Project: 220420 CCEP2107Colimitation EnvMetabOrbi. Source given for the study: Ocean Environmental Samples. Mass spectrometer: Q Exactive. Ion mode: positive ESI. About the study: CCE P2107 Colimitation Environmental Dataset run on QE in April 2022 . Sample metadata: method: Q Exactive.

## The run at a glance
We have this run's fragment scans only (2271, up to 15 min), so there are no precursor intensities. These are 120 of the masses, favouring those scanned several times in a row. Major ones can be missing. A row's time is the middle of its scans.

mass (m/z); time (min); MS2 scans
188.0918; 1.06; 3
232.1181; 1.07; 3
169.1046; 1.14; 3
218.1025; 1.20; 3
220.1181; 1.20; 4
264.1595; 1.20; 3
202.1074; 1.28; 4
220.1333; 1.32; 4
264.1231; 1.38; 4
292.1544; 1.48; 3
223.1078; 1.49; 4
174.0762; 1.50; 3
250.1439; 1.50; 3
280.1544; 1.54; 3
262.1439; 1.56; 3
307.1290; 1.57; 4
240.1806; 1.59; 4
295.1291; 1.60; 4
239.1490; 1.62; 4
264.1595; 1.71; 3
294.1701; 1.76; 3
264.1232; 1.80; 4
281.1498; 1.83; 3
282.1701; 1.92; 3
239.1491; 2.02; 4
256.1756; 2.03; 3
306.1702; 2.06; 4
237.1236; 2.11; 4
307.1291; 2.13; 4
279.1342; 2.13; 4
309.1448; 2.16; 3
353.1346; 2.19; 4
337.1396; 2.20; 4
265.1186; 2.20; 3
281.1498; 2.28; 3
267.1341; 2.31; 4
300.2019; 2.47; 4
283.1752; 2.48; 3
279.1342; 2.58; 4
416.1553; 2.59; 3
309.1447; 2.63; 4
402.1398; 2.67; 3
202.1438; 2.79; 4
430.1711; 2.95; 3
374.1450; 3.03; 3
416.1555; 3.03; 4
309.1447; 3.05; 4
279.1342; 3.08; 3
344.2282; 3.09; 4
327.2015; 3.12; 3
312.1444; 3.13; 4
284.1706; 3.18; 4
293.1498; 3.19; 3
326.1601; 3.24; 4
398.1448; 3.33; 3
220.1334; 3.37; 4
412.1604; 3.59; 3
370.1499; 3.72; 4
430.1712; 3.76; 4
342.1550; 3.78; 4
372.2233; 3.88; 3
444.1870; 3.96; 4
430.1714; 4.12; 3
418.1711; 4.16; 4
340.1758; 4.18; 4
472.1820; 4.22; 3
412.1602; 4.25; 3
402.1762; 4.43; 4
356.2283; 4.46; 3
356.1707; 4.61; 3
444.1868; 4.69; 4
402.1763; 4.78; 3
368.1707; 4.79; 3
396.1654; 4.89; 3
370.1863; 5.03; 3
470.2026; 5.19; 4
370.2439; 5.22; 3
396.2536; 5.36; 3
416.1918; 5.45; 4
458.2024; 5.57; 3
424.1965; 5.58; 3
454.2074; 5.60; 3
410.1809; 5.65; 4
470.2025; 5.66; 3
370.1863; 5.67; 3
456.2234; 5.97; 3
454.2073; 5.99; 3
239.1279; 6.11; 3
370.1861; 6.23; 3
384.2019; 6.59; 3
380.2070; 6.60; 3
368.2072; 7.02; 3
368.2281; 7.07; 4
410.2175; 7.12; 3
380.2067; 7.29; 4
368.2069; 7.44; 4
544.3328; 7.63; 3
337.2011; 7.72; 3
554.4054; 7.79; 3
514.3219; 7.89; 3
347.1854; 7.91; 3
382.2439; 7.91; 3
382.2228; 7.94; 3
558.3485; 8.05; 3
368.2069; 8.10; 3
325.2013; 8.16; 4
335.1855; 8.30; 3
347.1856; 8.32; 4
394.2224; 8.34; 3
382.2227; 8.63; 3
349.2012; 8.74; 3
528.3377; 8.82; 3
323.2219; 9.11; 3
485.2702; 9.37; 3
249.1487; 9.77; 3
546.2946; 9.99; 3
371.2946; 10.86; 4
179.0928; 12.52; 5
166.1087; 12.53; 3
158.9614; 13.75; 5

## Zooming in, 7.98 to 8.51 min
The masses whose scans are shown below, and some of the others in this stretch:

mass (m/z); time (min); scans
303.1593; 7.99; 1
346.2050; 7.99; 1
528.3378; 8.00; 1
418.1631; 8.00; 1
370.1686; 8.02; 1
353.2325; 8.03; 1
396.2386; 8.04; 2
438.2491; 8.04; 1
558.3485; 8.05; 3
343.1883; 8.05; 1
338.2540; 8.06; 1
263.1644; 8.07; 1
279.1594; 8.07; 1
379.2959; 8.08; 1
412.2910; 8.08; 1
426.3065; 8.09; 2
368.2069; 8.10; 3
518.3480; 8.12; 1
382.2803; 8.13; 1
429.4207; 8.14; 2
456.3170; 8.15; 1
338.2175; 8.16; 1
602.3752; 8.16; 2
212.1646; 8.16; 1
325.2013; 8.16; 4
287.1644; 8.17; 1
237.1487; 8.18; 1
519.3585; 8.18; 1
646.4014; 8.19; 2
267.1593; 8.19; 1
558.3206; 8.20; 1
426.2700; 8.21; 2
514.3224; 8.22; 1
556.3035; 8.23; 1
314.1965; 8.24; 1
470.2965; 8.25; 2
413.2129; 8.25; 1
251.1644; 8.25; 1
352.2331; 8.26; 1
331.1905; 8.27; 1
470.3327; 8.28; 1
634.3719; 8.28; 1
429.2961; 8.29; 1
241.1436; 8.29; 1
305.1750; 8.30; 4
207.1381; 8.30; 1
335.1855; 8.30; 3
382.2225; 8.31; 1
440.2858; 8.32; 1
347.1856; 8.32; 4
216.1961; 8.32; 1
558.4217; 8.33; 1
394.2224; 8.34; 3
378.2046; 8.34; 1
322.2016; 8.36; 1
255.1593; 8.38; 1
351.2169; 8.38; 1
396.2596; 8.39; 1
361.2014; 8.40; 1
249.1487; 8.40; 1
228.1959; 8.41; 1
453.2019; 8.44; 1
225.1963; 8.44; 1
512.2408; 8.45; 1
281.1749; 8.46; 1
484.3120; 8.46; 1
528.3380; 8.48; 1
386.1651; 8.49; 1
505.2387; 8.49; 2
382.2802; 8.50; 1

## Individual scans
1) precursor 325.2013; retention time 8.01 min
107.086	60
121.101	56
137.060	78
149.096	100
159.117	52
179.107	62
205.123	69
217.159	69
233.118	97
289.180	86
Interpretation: The ion is C18H29O5+.
Peak formulas, by exact mass: 289.180 C18H25O3+; 217.159 C15H21O+; 205.123 C13H17O2+; 179.107 C11H15O2+; 159.117 C12H15+; 149.096 C10H13O+; 137.060 C8H9O2+; 121.101 C9H13+; 107.086 C8H11+

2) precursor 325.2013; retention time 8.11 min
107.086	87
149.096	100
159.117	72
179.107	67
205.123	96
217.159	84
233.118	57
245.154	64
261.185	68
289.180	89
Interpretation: The ion is C18H29O5+.
Peak formulas, by exact mass: 289.180 C18H25O3+; 261.185 C17H25O2+; 245.154 C16H21O2+; 217.159 C15H21O+; 205.123 C13H17O2+; 179.107 C11H15O2+; 159.117 C12H15+; 149.096 C10H13O+; 107.086 C8H11+

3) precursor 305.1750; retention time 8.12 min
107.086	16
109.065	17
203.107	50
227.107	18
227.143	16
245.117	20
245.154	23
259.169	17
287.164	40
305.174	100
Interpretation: The ion is C18H25O4+.
Peak formulas, by exact mass: 305.174 precursor; 287.164 C18H23O3+; 259.169 C17H23O2+; 245.154 C16H21O2+; 245.117 C15H17O3+; 227.143 C16H19O+; 227.107 C15H15O2+; 203.107 C13H15O2+; 109.065 C7H9O+; 107.086 C8H11+

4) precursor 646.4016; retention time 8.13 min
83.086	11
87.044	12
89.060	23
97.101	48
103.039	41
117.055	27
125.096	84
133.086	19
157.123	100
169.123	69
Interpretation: Likely formula C29H56O14 ([M+NH4]+, ion C29H60NO14+). Class: Carboxylic acids and derivatives.
Peak formulas, by exact mass: 169.123 C10H17O2+; 157.123 C9H17O2+; 133.086 C6H13O3+; 125.096 C8H13O+; 117.055 C5H9O3+; 103.039 C4H7O3+; 97.101 C7H13+; 89.060 C4H9O2+; 87.044 C4H7O2+; 83.086 C6H11+

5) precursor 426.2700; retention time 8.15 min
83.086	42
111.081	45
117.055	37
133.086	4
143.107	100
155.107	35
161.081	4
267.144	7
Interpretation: Likely formula C19H36O9 ([M+NH4]+, ion C19H40NO9+).
Peak formulas, by exact mass: 267.144 C11H23O7+; 161.081 C7H13O4+; 155.107 C9H15O2+; 143.107 C8H15O2+; 133.086 C6H13O3+; 117.055 C5H9O3+; 111.081 C7H11O+; 83.086 C6H11+

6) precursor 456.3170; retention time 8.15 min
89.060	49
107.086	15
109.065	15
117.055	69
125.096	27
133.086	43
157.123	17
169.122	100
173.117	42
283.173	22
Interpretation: Likely formula C21H42O9 ([M+NH4]+, ion C21H46NO9+). Class: Fatty Acyls. A better scan would help confirm this.
Peak formulas, by exact mass: 173.117 C9H17O3+; 169.122 C10H17O2+; 157.123 C9H17O2+; 133.086 C6H13O3+; 125.096 C8H13O+; 117.055 C5H9O3+; 109.065 C7H9O+; 107.086 C8H11+; 89.060 C4H9O2+

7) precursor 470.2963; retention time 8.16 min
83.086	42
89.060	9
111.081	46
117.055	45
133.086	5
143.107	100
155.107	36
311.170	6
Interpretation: Likely formula C21H40O10 ([M+NH4]+, ion C21H44NO10+).
Possible structures for C21H40O10 [M+NH4]+ (probability): COC(=O)CCCCCCOCCOCCOCCOCCOCCOCC(=O)OC (in silico): 0.10; not listed: 0.90
Peak formulas, by exact mass: 311.170 C13H27O8+; 155.107 C9H15O2+; 143.107 C8H15O2+; 133.086 C6H13O3+; 117.055 C5H9O3+; 111.081 C7H11O+; 89.060 C4H9O2+; 83.086 C6H11+

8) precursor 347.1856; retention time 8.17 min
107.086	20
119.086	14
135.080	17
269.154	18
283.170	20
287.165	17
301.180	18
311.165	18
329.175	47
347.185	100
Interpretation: The ion is C20H27O5+.
Peak formulas, by exact mass: 347.185 precursor; 329.175 C20H25O4+; 311.165 C20H23O3+; 301.180 C19H25O3+; 287.165 C18H23O3+; 283.170 C19H23O2+; 269.154 C18H21O2+; 135.080 C9H11O+; 119.086 C9H11+; 107.086 C8H11+

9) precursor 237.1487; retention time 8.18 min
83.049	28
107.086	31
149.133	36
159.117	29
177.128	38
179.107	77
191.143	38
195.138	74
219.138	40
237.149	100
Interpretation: The ion is C14H21O3+.
Peak formulas, by exact mass: 237.149 precursor; 219.138 C14H19O2+; 195.138 C12H19O2+; 191.143 C13H19O+; 179.107 C11H15O2+; 177.128 C12H17O+; 159.117 C12H15+; 149.133 C11H17+; 107.086 C8H11+; 83.049 C5H7O+

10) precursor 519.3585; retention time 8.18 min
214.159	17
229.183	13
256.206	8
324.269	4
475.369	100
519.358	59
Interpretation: Likely formula C33H46N2O3 ([M+H]+, ion C33H47N2O3+).
Peak formulas, by exact mass: 519.358 precursor; 475.369 C32H47N2O+; 324.269 C23H34N+; 256.206 C18H26N+; 229.183 C16H23N+•; 214.159 C15H20N+

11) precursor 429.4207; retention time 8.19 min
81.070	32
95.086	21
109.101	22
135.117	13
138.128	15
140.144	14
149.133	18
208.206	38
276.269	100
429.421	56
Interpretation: Tentatively CC(C)=CCNCCCCN(CC=C(C)C)CC1C(C)=CCC2C(C)(C)CCCC12C or a related isomer (C29H52N2, [M+H]+).
Possible structures for C29H52N2 [M+H]+ (probability): CC(C)=CCNCCCCN(CC=C(C)C)CC1C(C)=CCC2C(C)(C)CCCC12C: 0.19; CC(C)=CCCC(C)=CCCC(C)=CCNCCCCNCC=C(C)CCC=C(C)C (in silico): 0.10; not listed: 0.71
Peak formulas, by exact mass: 429.421 precursor; 276.269 C19H34N+; 208.206 C14H26N+; 149.133 C11H17+; 140.144 C9H18N+; 138.128 C9H16N+; 135.117 C10H15+; 109.101 C8H13+; 95.086 C7H11+; 81.070 C6H9+

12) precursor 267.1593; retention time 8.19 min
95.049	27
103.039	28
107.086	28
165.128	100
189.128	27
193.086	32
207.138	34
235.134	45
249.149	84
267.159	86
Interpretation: The ion is C15H23O4+.
Peak formulas, by exact mass: 267.159 precursor; 249.149 C15H21O3+; 235.134 C14H19O3+; 207.138 C13H19O2+; 193.086 C11H13O3+; 189.128 C13H17O+; 165.128 C11H17O+; 107.086 C8H11+; 103.039 C4H7O3+; 95.049 C6H7O+

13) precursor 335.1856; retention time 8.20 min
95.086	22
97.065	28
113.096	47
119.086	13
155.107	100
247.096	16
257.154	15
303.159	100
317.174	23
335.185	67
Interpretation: The ion is C19H27O5+.
Peak formulas, by exact mass: 335.185 precursor; 317.174 C19H25O4+; 303.159 C18H23O4+; 257.154 C17H21O2+; 247.096 C14H15O4+; 155.107 C9H15O2+; 119.086 C9H11+; 113.096 C7H13O+; 97.065 C6H9O+; 95.086 C7H11+

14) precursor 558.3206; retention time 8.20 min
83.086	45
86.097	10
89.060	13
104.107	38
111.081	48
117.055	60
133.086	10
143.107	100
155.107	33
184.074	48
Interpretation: Likely the lipid PC 20:4 (C28H48NO8P, [M+H]+).
Peak formulas, by exact mass: 184.074 C5H15NO4P+; 155.107 C9H15O2+; 143.107 C8H15O2+; 117.055 C5H9O3+; 111.081 C7H11O+; 104.107 C5H14NO+; 86.097 C5H12N+; 83.086 C6H11+

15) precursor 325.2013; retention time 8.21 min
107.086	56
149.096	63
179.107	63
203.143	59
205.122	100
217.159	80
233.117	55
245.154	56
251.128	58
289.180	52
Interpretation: The ion is C18H29O5+.
Peak formulas, by exact mass: 289.180 C18H25O3+; 251.128 C14H19O4+; 245.154 C16H21O2+; 217.159 C15H21O+; 205.122 C13H17O2+; 203.143 C14H19O+; 179.107 C11H15O2+; 149.096 C10H13O+; 107.086 C8H11+

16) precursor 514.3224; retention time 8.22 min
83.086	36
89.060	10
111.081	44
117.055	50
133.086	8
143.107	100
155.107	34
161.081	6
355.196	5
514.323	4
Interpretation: Likely formula C23H44O11 ([M+NH4]+, ion C23H48NO11+).
Peak formulas, by exact mass: 514.323 precursor; 355.196 C15H31O9+; 161.081 C7H13O4+; 155.107 C9H15O2+; 143.107 C8H15O2+; 133.086 C6H13O3+; 117.055 C5H9O3+; 111.081 C7H11O+; 89.060 C4H9O2+; 83.086 C6H11+

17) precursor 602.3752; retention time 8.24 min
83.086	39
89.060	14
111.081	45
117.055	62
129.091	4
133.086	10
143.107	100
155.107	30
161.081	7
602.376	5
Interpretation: Likely formula C27H52O13 ([M+NH4]+, ion C27H56NO13+). Class: Carboxylic acids and derivatives.
Peak formulas, by exact mass: 602.376 precursor; 161.081 C7H13O4+; 155.107 C9H15O2+; 143.107 C8H15O2+; 133.086 C6H13O3+; 129.091 C7H13O2+; 117.055 C5H9O3+; 111.081 C7H11O+; 89.060 C4H9O2+; 83.086 C6H11+

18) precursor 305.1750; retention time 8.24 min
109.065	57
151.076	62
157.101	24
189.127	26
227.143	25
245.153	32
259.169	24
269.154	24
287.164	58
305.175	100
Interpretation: The ion is C18H25O4+.
Peak formulas, by exact mass: 305.175 precursor; 287.164 C18H23O3+; 269.154 C18H21O2+; 259.169 C17H23O2+; 245.153 C16H21O2+; 227.143 C16H19O+; 189.127 C13H17O+; 157.101 C12H13+; 151.076 C9H11O2+; 109.065 C7H9O+

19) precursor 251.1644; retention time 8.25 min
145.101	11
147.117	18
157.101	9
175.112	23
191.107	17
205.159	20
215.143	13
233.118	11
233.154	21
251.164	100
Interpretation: Likely formula C15H22O3 ([M+H]+, ion C15H23O3+).
Peak formulas, by exact mass: 251.164 precursor; 233.154 C15H21O2+; 215.143 C15H19O+; 205.159 C14H21O+; 191.107 C12H15O2+; 175.112 C12H15O+; 157.101 C12H13+; 147.117 C11H15+; 145.101 C11H13+

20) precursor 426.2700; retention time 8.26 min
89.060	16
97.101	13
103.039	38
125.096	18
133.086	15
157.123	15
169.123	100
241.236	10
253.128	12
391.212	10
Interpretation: Likely formula C19H36O9 ([M+NH4]+, ion C19H40NO9+).
Peak formulas, by exact mass: 253.128 C10H21O7+; 169.123 C10H17O2+; 157.123 C9H17O2+; 133.086 C6H13O3+; 125.096 C8H13O+; 103.039 C4H7O3+; 97.101 C7H13+; 89.060 C4H9O2+

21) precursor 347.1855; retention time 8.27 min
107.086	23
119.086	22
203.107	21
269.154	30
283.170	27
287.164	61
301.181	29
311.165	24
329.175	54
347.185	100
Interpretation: The ion is C20H27O5+.
Peak formulas, by exact mass: 347.185 precursor; 329.175 C20H25O4+; 311.165 C20H23O3+; 301.181 C19H25O3+; 287.164 C18H23O3+; 283.170 C19H23O2+; 269.154 C18H21O2+; 203.107 C13H15O2+; 119.086 C9H11+; 107.086 C8H11+

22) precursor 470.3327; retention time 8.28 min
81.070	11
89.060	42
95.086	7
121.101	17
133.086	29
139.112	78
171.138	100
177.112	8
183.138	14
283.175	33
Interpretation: Likely formula C22H44O9 ([M+NH4]+, ion C22H48NO9+).
Peak formulas, by exact mass: 283.175 C12H27O7+; 183.138 C11H19O2+; 177.112 C8H17O4+; 171.138 C10H19O2+; 139.112 C9H15O+; 133.086 C6H13O3+; 121.101 C9H13+; 95.086 C7H11+; 89.060 C4H9O2+; 81.070 C6H9+

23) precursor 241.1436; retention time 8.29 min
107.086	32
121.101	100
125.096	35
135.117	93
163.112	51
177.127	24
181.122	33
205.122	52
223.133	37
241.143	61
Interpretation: Likely formula C13H20O4 ([M+H]+, ion C13H21O4+).
Peak formulas, by exact mass: 241.143 precursor; 223.133 C13H19O3+; 205.122 C13H17O2+; 181.122 C11H17O2+; 177.127 C12H17O+; 163.112 C11H15O+; 135.117 C10H15+; 125.096 C8H13O+; 121.101 C9H13+; 107.086 C8H11+

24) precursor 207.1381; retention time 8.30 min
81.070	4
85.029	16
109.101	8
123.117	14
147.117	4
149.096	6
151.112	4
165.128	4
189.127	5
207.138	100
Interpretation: The ion is C13H19O2+.
Peak formulas, by exact mass: 207.138 precursor; 189.127 C13H17O+; 165.128 C11H17O+; 151.112 C10H15O+; 149.096 C10H13O+; 147.117 C11H15+; 123.117 C9H15+; 109.101 C8H13+; 85.029 C4H5O2+; 81.070 C6H9+

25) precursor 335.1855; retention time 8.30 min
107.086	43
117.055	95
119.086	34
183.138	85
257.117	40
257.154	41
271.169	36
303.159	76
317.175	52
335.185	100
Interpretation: The ion is C19H27O5+.
Peak formulas, by exact mass: 335.185 precursor; 317.175 C19H25O4+; 303.159 C18H23O4+; 271.169 C18H23O2+; 257.154 C17H21O2+; 257.117 C16H17O3+; 183.138 C11H19O2+; 119.086 C9H11+; 117.055 C5H9O3+; 107.086 C8H11+

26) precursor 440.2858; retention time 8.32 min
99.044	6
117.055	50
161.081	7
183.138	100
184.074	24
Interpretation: Likely formula C20H38O9 ([M+NH4]+, ion C20H42NO9+).
Peak formulas, by exact mass: 183.138 C11H19O2+; 161.081 C7H13O4+; 117.055 C5H9O3+; 99.044 C5H7O2+

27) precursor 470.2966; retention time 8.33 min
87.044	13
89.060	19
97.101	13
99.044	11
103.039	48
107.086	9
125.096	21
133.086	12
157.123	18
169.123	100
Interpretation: Likely formula C21H40O10 ([M+NH4]+, ion C21H44NO10+). Class: Carboxylic acids and derivatives.
Peak formulas, by exact mass: 169.123 C10H17O2+; 157.123 C9H17O2+; 133.086 C6H13O3+; 125.096 C8H13O+; 107.086 C8H11+; 103.039 C4H7O3+; 99.044 C5H7O2+; 97.101 C7H13+; 89.060 C4H9O2+; 87.044 C4H7O2+

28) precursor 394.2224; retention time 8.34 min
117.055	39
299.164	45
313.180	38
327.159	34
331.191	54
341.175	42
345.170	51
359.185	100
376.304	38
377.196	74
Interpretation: Likely formula C21H28O6 ([M+NH4]+, ion C21H32NO6+).
Peak formulas, by exact mass: 377.196 C21H29O6+; 359.185 C21H27O5+; 345.170 C20H25O5+; 341.175 C21H25O4+; 331.191 C20H27O4+; 327.159 C20H23O4+; 313.180 C20H25O3+; 299.164 C19H23O3+; 117.055 C5H9O3+

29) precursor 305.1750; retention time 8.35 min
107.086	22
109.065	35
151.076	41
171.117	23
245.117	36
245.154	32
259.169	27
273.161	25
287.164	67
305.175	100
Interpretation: The ion is C18H25O4+.
Peak formulas, by exact mass: 305.175 precursor; 287.164 C18H23O3+; 259.169 C17H23O2+; 245.154 C16H21O2+; 245.117 C15H17O3+; 171.117 C13H15+; 151.076 C9H11O2+; 109.065 C7H9O+; 107.086 C8H11+

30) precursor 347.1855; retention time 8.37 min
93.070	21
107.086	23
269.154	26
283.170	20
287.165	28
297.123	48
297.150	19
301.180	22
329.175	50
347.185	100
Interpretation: The ion is C20H27O5+.
Peak formulas, by exact mass: 347.185 precursor; 329.175 C20H25O4+; 301.180 C19H25O3+; 287.165 C18H23O3+; 283.170 C19H23O2+; 269.154 C18H21O2+; 107.086 C8H11+; 93.070 C7H9+

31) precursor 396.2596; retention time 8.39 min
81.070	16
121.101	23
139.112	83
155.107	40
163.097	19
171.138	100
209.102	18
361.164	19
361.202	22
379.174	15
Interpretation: Tentative composition C18H38NO8+.
Peak formulas, by exact mass: 209.102 C8H17O6+; 171.138 C10H19O2+; 163.097 C7H15O4+; 155.107 C9H15O2+; 139.112 C9H15O+; 121.101 C9H13+; 81.070 C6H9+

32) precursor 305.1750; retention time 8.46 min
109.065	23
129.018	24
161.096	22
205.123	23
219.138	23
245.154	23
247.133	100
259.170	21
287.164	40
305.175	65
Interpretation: The ion is C18H25O4+.
Peak formulas, by exact mass: 305.175 precursor; 287.164 C18H23O3+; 259.170 C17H23O2+; 247.133 C15H19O3+; 245.154 C16H21O2+; 219.138 C14H19O2+; 205.123 C13H17O2+; 161.096 C11H13O+; 129.018 C5H5O4+; 109.065 C7H9O+

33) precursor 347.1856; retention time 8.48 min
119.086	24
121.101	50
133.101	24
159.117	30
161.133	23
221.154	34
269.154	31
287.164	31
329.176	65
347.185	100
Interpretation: The ion is C20H27O5+.
Peak formulas, by exact mass: 347.185 precursor; 329.176 C20H25O4+; 287.164 C18H23O3+; 269.154 C18H21O2+; 221.154 C14H21O2+; 161.133 C12H17+; 159.117 C12H15+; 133.101 C10H13+; 121.101 C9H13+; 119.086 C9H11+

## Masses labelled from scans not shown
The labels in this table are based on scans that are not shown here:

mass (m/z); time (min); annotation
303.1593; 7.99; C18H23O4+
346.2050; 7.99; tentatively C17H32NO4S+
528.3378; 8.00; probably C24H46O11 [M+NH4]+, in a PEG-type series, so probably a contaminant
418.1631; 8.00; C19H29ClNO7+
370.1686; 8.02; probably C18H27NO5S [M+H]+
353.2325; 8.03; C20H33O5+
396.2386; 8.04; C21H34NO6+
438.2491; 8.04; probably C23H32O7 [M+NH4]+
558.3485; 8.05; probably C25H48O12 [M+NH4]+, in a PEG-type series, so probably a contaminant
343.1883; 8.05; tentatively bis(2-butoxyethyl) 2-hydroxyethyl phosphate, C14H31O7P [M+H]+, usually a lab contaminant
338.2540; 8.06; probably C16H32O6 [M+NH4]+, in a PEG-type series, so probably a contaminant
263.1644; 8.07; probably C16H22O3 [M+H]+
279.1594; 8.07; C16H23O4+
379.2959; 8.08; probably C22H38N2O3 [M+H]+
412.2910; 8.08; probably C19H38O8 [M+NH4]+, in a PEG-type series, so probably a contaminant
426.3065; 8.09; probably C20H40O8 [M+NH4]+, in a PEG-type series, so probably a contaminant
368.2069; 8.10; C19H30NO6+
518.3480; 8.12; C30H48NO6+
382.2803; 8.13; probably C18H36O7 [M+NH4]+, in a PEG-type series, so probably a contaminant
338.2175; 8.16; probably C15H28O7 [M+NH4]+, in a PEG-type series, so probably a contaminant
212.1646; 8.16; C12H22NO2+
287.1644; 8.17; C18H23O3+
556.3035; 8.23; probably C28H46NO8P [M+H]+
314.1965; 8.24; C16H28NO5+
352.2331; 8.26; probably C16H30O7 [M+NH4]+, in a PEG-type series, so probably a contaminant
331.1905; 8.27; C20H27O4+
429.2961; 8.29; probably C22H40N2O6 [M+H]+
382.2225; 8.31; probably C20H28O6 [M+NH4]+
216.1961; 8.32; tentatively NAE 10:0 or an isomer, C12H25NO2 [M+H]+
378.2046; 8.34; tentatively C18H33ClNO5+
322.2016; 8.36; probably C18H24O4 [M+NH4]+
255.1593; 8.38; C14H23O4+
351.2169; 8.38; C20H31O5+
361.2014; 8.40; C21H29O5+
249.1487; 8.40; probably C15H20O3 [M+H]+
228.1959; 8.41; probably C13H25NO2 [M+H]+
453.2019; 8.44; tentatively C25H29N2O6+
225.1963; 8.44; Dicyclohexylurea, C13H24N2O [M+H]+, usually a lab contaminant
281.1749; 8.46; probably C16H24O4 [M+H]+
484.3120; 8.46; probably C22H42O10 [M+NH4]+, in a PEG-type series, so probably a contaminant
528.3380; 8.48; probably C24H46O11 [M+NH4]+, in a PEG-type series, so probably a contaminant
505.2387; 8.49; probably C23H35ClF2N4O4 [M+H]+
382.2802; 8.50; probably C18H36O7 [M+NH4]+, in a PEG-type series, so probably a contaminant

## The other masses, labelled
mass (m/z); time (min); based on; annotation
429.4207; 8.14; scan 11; tentatively CC(C)=CCNCCCCN(CC=C(C)C)CC1C(C)=CCC2C(C)(C)CCCC12C or an isomer, C29H52N2 [M+H]+
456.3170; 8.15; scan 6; probably C21H42O9 [M+NH4]+, in a PEG-type series, so probably a contaminant
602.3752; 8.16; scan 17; probably C27H52O13 [M+NH4]+, in a PEG-type series, so probably a contaminant
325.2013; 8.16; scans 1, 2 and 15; C18H29O5+
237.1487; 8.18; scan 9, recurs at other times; C14H21O3+ (perhaps background, or a peak's tail)
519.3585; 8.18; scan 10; probably C33H46N2O3 [M+H]+
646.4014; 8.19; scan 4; probably C29H56O14 [M+NH4]+, in a PEG-type series, so probably a contaminant
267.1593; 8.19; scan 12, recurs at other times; C15H23O4+ (perhaps background, or a peak's tail)
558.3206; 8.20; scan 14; likely PC 20:4, C28H48NO8P [M+H]+
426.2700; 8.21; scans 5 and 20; probably C19H36O9 [M+NH4]+, in a PEG-type series, so probably a contaminant
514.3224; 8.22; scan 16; probably C23H44O11 [M+NH4]+, in a PEG-type series, so probably a contaminant
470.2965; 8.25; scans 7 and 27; probably C21H40O10 [M+NH4]+, in a PEG-type series, so probably a contaminant
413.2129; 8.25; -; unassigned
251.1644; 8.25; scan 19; probably C15H22O3 [M+H]+
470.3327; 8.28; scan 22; probably C22H44O9 [M+NH4]+, in a PEG-type series, so probably a contaminant
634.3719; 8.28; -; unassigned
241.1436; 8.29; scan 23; probably C13H20O4 [M+H]+
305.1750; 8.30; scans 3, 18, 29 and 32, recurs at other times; C18H25O4+ (perhaps background, or a peak's tail)
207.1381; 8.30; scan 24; C13H19O2+
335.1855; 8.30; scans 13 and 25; C19H27O5+
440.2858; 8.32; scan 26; probably C20H38O9 [M+NH4]+, in a PEG-type series, so probably a contaminant
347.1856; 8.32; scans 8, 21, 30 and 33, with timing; probably [M+H-H2O]+ of the molecule that gives 382.2225 (C20H28O6)
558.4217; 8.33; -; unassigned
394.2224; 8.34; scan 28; probably C21H28O6 [M+NH4]+
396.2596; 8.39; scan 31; tentatively C18H38NO8+, in a PEG-type series, so probably a contaminant
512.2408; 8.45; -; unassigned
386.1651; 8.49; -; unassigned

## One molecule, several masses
- At 8.31 min, 2 masses probably come from one molecule, C20H28O6: 382.2225 [M+NH4]+ and 347.1856 [M+H-H2O]+.